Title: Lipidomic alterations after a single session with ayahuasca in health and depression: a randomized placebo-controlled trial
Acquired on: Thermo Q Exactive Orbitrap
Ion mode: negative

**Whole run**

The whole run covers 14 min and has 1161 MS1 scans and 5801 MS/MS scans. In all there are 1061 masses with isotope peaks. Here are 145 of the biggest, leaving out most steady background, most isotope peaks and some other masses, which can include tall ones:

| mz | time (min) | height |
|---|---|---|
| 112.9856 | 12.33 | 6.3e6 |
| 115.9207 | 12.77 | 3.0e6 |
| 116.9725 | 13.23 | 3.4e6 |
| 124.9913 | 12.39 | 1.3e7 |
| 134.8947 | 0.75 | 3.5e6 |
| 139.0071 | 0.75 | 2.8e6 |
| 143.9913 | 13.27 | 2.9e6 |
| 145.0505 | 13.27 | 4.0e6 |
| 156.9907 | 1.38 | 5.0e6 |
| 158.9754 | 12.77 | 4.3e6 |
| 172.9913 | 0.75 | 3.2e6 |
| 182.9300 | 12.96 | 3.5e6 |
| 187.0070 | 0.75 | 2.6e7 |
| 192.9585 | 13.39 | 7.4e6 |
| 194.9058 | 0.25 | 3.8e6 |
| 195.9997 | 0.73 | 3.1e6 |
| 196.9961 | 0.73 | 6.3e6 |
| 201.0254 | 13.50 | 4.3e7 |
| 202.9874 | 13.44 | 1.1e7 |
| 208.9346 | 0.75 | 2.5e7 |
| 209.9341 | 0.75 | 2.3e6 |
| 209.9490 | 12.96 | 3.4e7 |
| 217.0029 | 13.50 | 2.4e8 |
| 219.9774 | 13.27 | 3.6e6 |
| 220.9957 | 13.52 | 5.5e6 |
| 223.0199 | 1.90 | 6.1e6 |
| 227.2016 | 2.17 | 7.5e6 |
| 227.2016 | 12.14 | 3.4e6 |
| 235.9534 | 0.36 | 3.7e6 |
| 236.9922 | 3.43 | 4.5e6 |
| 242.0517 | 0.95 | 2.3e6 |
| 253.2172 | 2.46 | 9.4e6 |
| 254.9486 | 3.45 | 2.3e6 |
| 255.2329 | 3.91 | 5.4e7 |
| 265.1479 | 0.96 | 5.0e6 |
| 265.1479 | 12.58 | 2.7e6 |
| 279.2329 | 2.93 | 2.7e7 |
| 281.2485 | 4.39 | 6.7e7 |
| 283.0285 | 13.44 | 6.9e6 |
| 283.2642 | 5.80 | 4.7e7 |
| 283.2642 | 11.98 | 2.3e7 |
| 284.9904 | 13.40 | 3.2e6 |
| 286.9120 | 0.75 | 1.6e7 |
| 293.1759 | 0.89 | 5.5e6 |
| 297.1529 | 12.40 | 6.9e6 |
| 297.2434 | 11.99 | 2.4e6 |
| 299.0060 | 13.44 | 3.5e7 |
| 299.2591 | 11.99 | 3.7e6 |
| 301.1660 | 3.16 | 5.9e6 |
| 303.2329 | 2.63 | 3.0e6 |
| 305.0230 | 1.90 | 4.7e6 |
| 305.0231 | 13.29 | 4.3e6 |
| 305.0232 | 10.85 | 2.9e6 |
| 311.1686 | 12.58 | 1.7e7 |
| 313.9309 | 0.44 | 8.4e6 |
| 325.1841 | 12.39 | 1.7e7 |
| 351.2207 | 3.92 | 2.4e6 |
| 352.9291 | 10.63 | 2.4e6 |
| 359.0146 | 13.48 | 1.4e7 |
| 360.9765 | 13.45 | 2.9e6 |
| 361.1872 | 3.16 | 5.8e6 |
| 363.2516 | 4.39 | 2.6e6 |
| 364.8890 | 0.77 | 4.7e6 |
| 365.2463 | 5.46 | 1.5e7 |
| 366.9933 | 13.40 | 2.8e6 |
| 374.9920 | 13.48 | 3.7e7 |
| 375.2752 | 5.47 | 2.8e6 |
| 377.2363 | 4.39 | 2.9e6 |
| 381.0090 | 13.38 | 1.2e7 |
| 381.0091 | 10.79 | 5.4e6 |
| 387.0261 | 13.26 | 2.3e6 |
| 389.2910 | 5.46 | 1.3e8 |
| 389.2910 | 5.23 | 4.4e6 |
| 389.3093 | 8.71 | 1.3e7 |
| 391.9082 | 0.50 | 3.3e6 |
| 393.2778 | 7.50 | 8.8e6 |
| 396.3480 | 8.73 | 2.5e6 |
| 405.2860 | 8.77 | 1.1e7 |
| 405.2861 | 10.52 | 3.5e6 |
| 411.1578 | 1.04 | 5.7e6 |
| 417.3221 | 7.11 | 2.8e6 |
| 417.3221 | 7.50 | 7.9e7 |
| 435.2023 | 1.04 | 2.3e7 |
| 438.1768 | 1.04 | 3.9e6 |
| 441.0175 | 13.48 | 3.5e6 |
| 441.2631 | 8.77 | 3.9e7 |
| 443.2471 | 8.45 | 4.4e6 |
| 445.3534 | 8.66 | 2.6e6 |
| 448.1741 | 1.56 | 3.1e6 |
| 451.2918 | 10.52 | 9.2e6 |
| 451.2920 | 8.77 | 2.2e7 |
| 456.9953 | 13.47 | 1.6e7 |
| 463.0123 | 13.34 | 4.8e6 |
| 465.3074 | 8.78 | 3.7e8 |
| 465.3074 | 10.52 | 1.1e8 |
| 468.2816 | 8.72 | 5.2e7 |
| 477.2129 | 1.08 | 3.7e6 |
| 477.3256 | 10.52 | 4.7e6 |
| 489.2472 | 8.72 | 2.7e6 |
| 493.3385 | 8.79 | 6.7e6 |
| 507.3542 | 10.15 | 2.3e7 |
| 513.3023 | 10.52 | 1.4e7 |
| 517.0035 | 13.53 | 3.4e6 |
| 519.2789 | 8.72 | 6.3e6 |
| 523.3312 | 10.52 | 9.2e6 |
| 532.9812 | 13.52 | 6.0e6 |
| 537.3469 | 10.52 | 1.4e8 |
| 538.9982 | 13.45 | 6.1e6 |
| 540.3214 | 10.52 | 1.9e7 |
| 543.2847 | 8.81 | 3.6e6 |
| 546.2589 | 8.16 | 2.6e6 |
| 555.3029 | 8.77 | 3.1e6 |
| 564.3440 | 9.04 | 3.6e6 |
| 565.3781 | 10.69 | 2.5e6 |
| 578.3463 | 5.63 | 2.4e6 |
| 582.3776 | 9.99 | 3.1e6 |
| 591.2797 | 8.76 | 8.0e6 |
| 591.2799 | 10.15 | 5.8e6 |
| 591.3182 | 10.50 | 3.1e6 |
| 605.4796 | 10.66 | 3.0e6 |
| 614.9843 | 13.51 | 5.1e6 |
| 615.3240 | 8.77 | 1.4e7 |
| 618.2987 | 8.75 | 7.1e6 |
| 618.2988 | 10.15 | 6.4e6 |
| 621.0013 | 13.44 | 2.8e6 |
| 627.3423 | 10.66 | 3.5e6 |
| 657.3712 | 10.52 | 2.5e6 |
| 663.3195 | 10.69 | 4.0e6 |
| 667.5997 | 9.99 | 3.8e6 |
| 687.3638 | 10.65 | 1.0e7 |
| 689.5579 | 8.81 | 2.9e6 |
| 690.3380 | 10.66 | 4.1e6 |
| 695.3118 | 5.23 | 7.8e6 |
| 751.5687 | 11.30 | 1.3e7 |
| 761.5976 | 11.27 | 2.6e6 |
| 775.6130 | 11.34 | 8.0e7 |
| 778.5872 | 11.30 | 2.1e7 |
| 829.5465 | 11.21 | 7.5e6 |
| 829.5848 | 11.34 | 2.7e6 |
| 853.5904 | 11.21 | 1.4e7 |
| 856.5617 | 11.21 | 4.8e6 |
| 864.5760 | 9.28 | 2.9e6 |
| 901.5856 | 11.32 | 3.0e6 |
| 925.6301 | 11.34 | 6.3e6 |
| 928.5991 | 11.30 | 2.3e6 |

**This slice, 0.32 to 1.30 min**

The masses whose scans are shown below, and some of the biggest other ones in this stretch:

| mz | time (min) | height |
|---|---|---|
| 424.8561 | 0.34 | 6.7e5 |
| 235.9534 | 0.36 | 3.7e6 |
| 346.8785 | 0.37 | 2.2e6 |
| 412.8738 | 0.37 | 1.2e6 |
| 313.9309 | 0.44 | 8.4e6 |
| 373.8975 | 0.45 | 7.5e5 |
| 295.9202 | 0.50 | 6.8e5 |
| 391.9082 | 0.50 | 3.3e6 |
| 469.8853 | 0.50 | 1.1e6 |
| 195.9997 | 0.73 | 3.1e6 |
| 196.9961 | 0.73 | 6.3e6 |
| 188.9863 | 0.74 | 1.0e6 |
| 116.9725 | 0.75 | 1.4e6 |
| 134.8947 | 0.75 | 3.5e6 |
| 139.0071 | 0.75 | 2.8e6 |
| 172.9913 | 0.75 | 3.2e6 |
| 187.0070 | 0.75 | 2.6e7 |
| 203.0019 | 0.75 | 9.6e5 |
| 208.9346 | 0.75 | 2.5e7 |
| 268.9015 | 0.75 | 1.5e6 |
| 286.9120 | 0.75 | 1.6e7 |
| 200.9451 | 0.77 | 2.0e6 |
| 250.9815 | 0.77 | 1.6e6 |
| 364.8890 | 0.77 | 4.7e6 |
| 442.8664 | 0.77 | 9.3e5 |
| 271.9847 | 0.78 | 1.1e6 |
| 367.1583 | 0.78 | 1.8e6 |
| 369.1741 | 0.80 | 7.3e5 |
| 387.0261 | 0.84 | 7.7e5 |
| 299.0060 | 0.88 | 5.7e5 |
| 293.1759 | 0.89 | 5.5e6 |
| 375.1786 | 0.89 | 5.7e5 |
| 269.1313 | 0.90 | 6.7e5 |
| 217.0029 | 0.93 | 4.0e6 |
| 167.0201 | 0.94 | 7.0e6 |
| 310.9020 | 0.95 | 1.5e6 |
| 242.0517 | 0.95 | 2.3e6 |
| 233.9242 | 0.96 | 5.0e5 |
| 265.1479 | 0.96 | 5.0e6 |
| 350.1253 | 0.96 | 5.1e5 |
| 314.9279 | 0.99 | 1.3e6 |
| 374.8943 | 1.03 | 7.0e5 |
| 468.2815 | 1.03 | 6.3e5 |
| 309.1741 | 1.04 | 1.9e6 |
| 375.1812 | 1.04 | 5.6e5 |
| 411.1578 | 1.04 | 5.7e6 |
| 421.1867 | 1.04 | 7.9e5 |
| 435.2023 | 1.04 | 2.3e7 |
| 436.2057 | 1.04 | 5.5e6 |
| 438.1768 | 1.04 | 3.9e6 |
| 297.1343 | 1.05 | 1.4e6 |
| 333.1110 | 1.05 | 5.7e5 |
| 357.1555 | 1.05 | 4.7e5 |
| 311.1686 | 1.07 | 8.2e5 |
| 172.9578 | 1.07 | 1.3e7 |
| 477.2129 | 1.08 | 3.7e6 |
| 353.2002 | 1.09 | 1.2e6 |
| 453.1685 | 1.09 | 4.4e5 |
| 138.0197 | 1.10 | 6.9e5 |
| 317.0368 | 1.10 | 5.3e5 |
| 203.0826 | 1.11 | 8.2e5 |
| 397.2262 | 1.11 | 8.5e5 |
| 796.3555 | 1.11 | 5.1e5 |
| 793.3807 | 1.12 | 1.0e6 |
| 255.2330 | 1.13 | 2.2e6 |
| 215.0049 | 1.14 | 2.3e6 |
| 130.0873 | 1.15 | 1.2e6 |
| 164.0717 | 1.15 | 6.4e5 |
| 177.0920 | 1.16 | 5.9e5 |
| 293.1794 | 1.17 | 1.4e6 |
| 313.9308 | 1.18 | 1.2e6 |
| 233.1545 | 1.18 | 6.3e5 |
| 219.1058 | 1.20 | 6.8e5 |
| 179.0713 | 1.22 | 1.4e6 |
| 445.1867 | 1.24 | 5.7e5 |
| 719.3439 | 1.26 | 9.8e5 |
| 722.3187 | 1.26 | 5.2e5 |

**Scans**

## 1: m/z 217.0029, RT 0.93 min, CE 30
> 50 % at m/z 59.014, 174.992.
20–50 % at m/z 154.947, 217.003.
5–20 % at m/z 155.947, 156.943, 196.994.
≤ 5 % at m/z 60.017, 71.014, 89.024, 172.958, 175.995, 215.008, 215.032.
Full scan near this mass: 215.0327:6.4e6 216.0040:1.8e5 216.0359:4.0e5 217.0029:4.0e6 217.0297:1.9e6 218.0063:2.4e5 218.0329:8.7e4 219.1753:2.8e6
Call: Neutral losses: C2H2O to 174.992. Fragments with one fitting formula: 59.014 C2H3O2-. No confident formula. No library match.

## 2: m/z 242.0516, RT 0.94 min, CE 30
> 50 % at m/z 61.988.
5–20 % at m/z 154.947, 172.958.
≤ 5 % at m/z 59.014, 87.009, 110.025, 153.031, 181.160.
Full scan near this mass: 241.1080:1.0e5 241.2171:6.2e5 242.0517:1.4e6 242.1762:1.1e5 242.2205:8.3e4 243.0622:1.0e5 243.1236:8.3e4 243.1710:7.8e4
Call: Neutral losses: C6H12O6 to 61.988. Tentative formulas, best first: C6H12NO9-, score 0.92. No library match.

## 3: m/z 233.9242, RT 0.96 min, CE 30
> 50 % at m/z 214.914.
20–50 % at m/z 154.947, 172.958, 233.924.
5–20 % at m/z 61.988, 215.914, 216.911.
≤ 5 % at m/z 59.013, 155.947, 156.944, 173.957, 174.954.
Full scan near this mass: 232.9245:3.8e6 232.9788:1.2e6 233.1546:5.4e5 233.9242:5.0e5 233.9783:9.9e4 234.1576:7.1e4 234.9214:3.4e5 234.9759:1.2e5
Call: Reads as inorganic or metal-containing ion. Confidence 0.80. The spectrum may be mixed.

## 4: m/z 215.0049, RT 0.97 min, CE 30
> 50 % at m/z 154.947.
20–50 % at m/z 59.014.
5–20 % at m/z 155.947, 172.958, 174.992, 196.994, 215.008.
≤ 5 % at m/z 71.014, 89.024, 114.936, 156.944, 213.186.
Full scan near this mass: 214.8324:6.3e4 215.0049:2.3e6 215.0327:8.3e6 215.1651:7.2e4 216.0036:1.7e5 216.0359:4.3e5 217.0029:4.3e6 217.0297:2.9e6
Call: Tentative formulas, best first: C5H11O5S2-, score 0.61; C8H8ClN2OS-, score 0.39. If right, neutral C5H12O5S2, [M-H]-. Under C5H11O5S2-: fragments: 196.994 C5H9O4S2-, 172.958 C2H5O5S2-, 154.947 C2H3O4S2-, 89.024 C3H5O3-, 59.014 C2H3O2-. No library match. The spectrum may be mixed.

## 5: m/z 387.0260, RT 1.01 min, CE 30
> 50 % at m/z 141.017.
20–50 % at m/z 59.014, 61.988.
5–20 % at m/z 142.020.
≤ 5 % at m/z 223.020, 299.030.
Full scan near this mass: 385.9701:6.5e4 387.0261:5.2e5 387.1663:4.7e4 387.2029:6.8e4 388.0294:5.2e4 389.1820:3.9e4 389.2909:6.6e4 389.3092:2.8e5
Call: Probably not a sample metabolite as such: salt cluster ion, C10H15O10Na4-. Confidence 0.86.

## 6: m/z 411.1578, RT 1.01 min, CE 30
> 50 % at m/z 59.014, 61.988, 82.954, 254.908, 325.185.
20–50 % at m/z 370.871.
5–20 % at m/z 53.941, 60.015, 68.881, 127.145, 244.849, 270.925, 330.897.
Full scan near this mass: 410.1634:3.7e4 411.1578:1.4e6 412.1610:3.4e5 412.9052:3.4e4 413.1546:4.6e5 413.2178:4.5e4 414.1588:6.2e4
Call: Best ion formula, uncertain: C21H28ClO6-. Another ion of the same compound would help confirm this. Much of the strong signal is not assigned to this ion.

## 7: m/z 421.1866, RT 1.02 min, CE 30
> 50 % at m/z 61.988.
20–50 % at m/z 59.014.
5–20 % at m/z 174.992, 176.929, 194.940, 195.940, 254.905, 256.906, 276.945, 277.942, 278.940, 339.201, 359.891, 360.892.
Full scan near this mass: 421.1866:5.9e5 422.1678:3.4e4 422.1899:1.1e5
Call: Appears at about the same time as scan 6, and the two masses fit one molecule, C21H28O6, as [M+Cl]- there and [M+HCOO]- here. That would make the ion C22H29O8-.

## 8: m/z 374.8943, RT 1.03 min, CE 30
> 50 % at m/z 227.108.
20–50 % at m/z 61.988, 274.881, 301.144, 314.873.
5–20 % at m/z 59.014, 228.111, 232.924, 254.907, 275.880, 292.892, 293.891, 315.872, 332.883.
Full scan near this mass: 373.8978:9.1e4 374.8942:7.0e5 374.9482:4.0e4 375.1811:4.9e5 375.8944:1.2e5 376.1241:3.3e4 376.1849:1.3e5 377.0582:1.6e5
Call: Reads as inorganic or metal-containing ion. Confidence 0.80.

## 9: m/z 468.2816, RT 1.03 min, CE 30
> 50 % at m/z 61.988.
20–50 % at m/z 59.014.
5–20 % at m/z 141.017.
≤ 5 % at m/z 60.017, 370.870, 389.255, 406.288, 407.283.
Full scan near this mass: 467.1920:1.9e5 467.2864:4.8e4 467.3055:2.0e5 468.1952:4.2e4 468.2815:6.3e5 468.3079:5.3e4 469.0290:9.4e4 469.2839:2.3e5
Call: Fragments with one fitting formula: 59.014 C2H3O2-. Tentative formulas, best first: C21H42NO10-, score 0.90. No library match.

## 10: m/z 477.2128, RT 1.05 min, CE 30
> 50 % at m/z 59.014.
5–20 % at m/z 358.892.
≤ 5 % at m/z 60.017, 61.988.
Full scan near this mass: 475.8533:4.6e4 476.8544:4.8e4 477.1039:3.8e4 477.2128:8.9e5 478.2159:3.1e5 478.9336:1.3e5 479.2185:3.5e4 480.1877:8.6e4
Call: Best ion formula, uncertain: C25H33O9-. Confidence 0.57.
Peak assignments:
  m/z 59.014 C2H3O2-

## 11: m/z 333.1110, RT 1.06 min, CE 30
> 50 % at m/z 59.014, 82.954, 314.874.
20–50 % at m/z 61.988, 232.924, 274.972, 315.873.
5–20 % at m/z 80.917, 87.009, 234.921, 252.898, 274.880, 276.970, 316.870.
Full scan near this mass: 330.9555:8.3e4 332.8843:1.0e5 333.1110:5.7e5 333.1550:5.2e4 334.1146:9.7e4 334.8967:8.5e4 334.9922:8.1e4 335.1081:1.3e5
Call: The ion is C15H22ClO6-. Another ion of the same compound would help confirm this. Much of the strong signal is not assigned to this ion.

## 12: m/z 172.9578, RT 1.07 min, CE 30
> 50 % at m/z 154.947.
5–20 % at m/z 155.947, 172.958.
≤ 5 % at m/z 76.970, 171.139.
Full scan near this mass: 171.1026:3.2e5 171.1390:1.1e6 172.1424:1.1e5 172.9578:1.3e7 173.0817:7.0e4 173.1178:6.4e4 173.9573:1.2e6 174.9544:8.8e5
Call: Neutral losses: H2O to 154.947. Tentative formulas, best first: C5H2ClN2OS-, score 0.41. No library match.

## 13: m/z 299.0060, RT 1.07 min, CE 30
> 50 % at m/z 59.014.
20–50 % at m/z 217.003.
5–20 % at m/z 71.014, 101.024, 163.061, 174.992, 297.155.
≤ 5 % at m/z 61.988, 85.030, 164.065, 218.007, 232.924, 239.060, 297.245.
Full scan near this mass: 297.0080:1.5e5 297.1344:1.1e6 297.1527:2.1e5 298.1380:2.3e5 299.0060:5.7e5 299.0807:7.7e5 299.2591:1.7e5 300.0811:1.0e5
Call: Fragments with one fitting formula: 163.061 C6H11O5-, 101.024 C4H5O3-, 71.014 C3H3O2-, 59.014 C2H3O2-. No confident formula. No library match. The spectrum may be mixed.

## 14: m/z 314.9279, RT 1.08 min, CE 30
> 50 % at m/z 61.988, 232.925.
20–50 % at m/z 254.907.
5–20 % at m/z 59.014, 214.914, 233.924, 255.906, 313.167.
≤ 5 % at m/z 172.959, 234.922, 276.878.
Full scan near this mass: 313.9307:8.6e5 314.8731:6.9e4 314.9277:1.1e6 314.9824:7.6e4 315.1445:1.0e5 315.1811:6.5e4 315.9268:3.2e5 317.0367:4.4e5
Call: Reads as inorganic or metal-containing ion. Confidence 0.80.

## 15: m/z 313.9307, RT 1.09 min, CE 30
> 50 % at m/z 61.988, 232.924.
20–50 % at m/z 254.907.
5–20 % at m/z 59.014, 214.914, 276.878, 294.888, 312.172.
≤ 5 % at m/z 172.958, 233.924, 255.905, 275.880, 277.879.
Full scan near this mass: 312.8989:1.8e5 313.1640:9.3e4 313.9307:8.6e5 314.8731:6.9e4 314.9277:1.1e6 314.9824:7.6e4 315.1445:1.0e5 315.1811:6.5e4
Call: Reads as inorganic or metal-containing ion. Confidence 0.80.

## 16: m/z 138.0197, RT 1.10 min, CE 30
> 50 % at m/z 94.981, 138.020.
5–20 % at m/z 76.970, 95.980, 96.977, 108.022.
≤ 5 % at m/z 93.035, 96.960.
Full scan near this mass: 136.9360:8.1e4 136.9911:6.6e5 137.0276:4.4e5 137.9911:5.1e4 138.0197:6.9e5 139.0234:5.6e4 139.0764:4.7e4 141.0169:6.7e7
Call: The ion is C6H4NO3-. Much of the strong signal is not assigned to this ion.

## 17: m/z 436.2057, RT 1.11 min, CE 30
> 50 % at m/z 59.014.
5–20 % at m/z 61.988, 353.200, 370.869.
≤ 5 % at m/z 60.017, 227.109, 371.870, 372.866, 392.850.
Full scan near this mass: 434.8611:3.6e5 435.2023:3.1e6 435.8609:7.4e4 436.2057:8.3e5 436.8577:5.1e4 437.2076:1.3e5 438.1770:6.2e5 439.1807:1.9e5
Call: Best ion formula, uncertain: C23H31O8-. What was isolated is the M+1 isotope of that ion. Confidence 0.89.

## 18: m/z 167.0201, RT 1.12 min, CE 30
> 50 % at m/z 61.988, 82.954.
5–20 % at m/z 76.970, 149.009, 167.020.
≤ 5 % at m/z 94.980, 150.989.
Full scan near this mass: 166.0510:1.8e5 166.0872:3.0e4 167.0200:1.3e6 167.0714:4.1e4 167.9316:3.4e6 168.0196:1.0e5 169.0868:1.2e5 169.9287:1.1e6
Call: Probably not a sample metabolite as such: magnesium adduct ion, MgC3H10NO3Cl-. Confidence 0.72.

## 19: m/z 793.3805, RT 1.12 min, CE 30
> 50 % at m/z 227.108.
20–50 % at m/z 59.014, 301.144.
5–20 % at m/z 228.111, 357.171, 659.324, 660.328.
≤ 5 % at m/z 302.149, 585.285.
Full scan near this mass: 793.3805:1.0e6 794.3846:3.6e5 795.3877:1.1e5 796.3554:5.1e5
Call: Best ion formula, uncertain: C44H57O13-. Confidence 0.66.
Structure candidates for C42H54O11 [M+CH3COO]-, most likely first:
  CC(C)(c1ccc(OCC(O)CO)cc1)c1ccc(OCC(O)COC(CO)COc2ccc(C(C)(C)c3ccc(OCC(O)CO)cc3)cc2)cc1, p=0.43
  none of these, p=0.57
Peak assignments:
  m/z 59.014 C2H3O2-
  m/z 227.108 C15H15O2-
  m/z 301.144 C18H21O4-
  m/z 357.171 C21H25O5-
  m/z 659.324 C39H47O9-

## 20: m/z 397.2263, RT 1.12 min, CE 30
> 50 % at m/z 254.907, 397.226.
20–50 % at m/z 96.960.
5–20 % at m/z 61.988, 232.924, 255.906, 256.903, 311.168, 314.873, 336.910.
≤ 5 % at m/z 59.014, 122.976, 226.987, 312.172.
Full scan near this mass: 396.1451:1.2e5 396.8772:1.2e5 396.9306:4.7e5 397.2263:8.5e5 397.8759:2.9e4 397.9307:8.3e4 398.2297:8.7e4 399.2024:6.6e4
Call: Best ion formula, uncertain: C18H37O7S-. The call may need more than this one scan.

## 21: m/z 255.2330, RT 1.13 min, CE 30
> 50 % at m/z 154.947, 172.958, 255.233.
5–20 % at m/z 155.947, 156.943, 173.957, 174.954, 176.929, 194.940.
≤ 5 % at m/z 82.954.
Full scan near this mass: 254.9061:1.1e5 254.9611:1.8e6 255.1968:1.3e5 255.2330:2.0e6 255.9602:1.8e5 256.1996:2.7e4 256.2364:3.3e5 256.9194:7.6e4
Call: The ion is C16H31O2-. Much of the strong signal is not assigned to this ion. The spectrum may be mixed.

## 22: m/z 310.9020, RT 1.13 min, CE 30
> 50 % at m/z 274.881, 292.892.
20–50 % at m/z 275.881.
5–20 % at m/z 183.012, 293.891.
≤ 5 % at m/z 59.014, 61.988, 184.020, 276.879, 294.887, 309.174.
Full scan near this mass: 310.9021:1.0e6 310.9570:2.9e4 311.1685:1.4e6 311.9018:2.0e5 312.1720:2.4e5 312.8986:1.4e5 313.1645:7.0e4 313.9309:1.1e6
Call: Reads as inorganic or metal-containing ion. Confidence 0.80. The spectrum may be mixed.

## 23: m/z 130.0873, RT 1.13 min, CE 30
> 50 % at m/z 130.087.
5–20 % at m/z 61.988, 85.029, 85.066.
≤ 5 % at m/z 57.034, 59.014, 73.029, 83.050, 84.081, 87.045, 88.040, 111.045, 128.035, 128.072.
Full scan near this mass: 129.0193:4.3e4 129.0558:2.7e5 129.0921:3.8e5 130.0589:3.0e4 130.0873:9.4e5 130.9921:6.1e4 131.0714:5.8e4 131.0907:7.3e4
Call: The ion is C6H12NO2-.

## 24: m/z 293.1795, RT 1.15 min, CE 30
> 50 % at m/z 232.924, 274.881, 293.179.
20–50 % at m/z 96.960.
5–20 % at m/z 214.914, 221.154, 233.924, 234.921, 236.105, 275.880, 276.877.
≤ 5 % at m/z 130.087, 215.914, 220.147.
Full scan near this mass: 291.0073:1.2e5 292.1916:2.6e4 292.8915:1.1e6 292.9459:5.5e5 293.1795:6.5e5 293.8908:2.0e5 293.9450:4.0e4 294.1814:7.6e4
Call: Best ion formula, uncertain: C14H29O4S-. The call may need more than this one scan. Much of the strong signal is not assigned to this ion. The spectrum may be mixed.

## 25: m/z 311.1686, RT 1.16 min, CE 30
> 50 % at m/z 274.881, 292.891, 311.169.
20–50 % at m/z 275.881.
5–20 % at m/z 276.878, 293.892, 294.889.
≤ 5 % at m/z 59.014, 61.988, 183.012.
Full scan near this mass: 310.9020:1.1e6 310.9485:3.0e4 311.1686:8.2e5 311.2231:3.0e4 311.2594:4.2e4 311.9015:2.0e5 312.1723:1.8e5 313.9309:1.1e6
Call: Likely formula C17H28O3S ([M-H]-, ion C17H27O3S-). Much of the strong signal is not assigned to this ion. The spectrum may be mixed.

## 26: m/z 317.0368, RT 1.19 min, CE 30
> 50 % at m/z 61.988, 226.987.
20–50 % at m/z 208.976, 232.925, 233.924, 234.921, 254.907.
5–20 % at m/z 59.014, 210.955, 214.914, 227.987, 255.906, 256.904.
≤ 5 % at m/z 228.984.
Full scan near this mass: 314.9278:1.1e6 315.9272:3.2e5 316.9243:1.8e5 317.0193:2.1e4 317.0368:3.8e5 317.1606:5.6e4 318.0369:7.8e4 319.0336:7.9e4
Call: Reads as inorganic or metal-containing ion. Confidence 0.80.

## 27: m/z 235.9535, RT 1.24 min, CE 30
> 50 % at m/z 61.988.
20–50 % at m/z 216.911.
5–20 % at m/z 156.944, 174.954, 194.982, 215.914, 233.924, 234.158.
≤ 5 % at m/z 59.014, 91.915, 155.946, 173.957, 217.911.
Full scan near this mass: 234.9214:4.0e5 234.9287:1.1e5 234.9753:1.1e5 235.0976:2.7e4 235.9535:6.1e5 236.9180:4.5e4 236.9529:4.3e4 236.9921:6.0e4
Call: Reads as inorganic or metal-containing ion. Confidence 0.80.

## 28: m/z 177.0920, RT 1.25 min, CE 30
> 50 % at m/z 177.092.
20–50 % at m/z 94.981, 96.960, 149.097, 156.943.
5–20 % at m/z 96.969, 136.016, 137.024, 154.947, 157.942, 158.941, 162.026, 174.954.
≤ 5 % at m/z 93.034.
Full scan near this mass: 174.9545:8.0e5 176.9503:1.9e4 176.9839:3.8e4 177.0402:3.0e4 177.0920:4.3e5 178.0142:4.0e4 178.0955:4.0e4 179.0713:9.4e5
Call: Likely formula C11H14O2 ([M-H]-, ion C11H13O2-).

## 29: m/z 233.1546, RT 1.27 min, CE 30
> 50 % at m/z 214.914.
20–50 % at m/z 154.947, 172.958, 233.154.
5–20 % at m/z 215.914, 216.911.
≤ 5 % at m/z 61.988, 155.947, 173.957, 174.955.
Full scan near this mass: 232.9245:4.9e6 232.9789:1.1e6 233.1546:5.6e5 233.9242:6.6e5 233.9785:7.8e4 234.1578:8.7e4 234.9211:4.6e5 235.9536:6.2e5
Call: Reads as inorganic or metal-containing ion. Confidence 0.80. The spectrum may be mixed.

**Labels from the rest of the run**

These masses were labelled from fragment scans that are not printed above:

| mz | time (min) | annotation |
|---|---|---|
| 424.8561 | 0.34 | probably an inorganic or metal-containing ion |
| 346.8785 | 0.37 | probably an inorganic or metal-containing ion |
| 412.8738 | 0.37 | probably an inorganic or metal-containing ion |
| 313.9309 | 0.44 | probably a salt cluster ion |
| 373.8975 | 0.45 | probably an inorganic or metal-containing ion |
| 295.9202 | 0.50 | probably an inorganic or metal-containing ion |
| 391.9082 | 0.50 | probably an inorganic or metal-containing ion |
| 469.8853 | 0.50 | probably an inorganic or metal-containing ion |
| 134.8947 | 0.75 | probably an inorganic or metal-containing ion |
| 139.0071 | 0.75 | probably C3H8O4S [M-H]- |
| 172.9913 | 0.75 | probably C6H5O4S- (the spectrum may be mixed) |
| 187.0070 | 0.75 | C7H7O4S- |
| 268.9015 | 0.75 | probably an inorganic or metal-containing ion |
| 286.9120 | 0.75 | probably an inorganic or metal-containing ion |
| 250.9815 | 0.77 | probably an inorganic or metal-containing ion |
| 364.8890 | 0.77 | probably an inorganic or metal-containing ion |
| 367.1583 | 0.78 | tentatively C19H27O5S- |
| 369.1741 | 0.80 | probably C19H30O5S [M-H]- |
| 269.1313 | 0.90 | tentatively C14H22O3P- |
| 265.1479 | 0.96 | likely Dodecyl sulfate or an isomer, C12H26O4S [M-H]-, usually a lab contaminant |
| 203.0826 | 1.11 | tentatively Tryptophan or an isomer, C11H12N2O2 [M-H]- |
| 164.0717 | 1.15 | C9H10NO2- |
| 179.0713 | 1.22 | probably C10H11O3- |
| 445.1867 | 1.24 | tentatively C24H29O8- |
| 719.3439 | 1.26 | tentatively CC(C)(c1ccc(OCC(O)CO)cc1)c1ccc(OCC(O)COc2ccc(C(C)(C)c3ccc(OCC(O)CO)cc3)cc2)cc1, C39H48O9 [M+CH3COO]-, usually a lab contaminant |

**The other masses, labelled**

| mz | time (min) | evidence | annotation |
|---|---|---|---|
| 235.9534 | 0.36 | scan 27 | probably an inorganic or metal-containing ion |
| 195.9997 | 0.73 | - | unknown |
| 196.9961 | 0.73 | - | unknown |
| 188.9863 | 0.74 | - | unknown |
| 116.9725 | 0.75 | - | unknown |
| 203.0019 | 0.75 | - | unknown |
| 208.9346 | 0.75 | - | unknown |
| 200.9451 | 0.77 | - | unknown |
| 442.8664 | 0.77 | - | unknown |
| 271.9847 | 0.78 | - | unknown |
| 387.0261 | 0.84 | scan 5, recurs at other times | probably a salt cluster ion (perhaps background, or a peak's tail) |
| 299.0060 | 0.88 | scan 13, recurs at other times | unknown (perhaps background, or a peak's tail) |
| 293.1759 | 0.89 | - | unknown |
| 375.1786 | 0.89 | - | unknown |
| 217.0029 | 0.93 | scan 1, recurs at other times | unknown (perhaps background, or a peak's tail) |
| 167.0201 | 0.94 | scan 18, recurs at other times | probably a magnesium adduct ion (perhaps background, or a peak's tail) |
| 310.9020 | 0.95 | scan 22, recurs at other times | probably an inorganic or metal-containing ion (perhaps background, or a peak's tail) |
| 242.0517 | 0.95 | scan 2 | unknown |
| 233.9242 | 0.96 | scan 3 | probably an inorganic or metal-containing ion |
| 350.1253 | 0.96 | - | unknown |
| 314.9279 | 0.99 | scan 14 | probably an inorganic or metal-containing ion |
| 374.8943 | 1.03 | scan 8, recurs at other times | probably an inorganic or metal-containing ion (perhaps background, or a peak's tail) |
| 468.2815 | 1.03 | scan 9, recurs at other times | unknown (perhaps background, or a peak's tail) |
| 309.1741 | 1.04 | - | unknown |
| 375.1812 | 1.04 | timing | probably [M-H]- of the molecule that gives 411.1578 (tentatively C21H28O6) |
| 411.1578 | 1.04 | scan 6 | tentatively C21H28ClO6- (the spectrum may be mixed), which with 375.1812, 421.1867, 435.2023 and 438.1768 fits [M+Cl]- of C21H28O6 |
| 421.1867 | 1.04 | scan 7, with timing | probably [M+HCOO]- of the molecule that gives 411.1578 (tentatively C21H28O6) |
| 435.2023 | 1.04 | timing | probably [M+CH3COO]- of the molecule that gives 411.1578 (tentatively C21H28O6) |
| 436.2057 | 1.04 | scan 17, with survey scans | probably an isotope peak of 435.2023 |
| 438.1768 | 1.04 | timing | probably [M+NO3]- of the molecule that gives 411.1578 (tentatively C21H28O6) |
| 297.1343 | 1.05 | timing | probably [M-H]- of the molecule that gives 333.1110 (C15H22O6) |
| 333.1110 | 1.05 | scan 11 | probably C15H22ClO6- (the spectrum may be mixed), which with 297.1343 and 357.1555 fits [M+Cl]- of C15H22O6 |
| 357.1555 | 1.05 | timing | probably [M+CH3COO]- of the molecule that gives 333.1110 (C15H22O6) |
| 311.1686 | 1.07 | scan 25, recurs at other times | probably C17H28O3S [M-H]- (the spectrum may be mixed) (perhaps background, or a peak's tail) |
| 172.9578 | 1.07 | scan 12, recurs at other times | unknown (perhaps background, or a peak's tail) |
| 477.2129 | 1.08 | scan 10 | tentatively C25H33O9- |
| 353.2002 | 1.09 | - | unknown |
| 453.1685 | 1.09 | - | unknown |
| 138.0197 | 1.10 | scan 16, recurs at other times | probably C6H4NO3- (the spectrum may be mixed) (perhaps background, or a peak's tail) |
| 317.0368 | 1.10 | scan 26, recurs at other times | probably an inorganic or metal-containing ion (perhaps background, or a peak's tail) |
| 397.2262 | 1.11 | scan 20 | tentatively C18H37O7S- |
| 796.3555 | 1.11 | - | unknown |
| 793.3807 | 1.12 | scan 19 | tentatively C44H57O13- |
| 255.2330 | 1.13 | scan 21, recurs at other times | probably C16H31O2- (the spectrum may be mixed) (perhaps background, or a peak's tail) |
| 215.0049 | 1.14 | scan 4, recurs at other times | unknown (perhaps background, or a peak's tail) |
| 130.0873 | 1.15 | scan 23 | probably C6H12NO2- |
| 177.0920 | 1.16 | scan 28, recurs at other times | probably C11H14O2 [M-H]- (perhaps background, or a peak's tail) |
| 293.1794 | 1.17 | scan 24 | tentatively C14H29O4S- (the spectrum may be mixed) |
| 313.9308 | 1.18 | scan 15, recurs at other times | probably an inorganic or metal-containing ion (perhaps background, or a peak's tail) |
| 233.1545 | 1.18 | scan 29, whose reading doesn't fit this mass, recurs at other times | unknown (perhaps background, or a peak's tail) |
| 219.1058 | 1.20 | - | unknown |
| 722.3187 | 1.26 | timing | probably [M+NO3]- of the molecule that gives 719.3439 (C39H48O9), usually a lab contaminant |

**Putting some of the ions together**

- At 1.04 min, 5 masses probably come from one molecule, C21H28O6: 411.1578 [M+Cl]-, 375.1812 [M-H]-, 421.1867 [M+HCOO]-, 435.2023 [M+CH3COO]- and 438.1768 [M+NO3]-.
- At 1.05 min, 3 masses probably come from one molecule, C15H22O6: 333.1110 [M+Cl]-, 297.1343 [M-H]- and 357.1555 [M+CH3COO]-.
- At 1.26 min, 2 masses probably come from one molecule, tentatively CC(C)(c1ccc(OCC(O)CO)cc1)c1ccc(OCC(O)COc2ccc(C(C)(C)c3ccc(OCC(O)CO)cc3)cc2)cc1 (C39H48O9), usually a lab contaminant: 719.3439 [M+CH3COO]- and 722.3187 [M+NO3]-.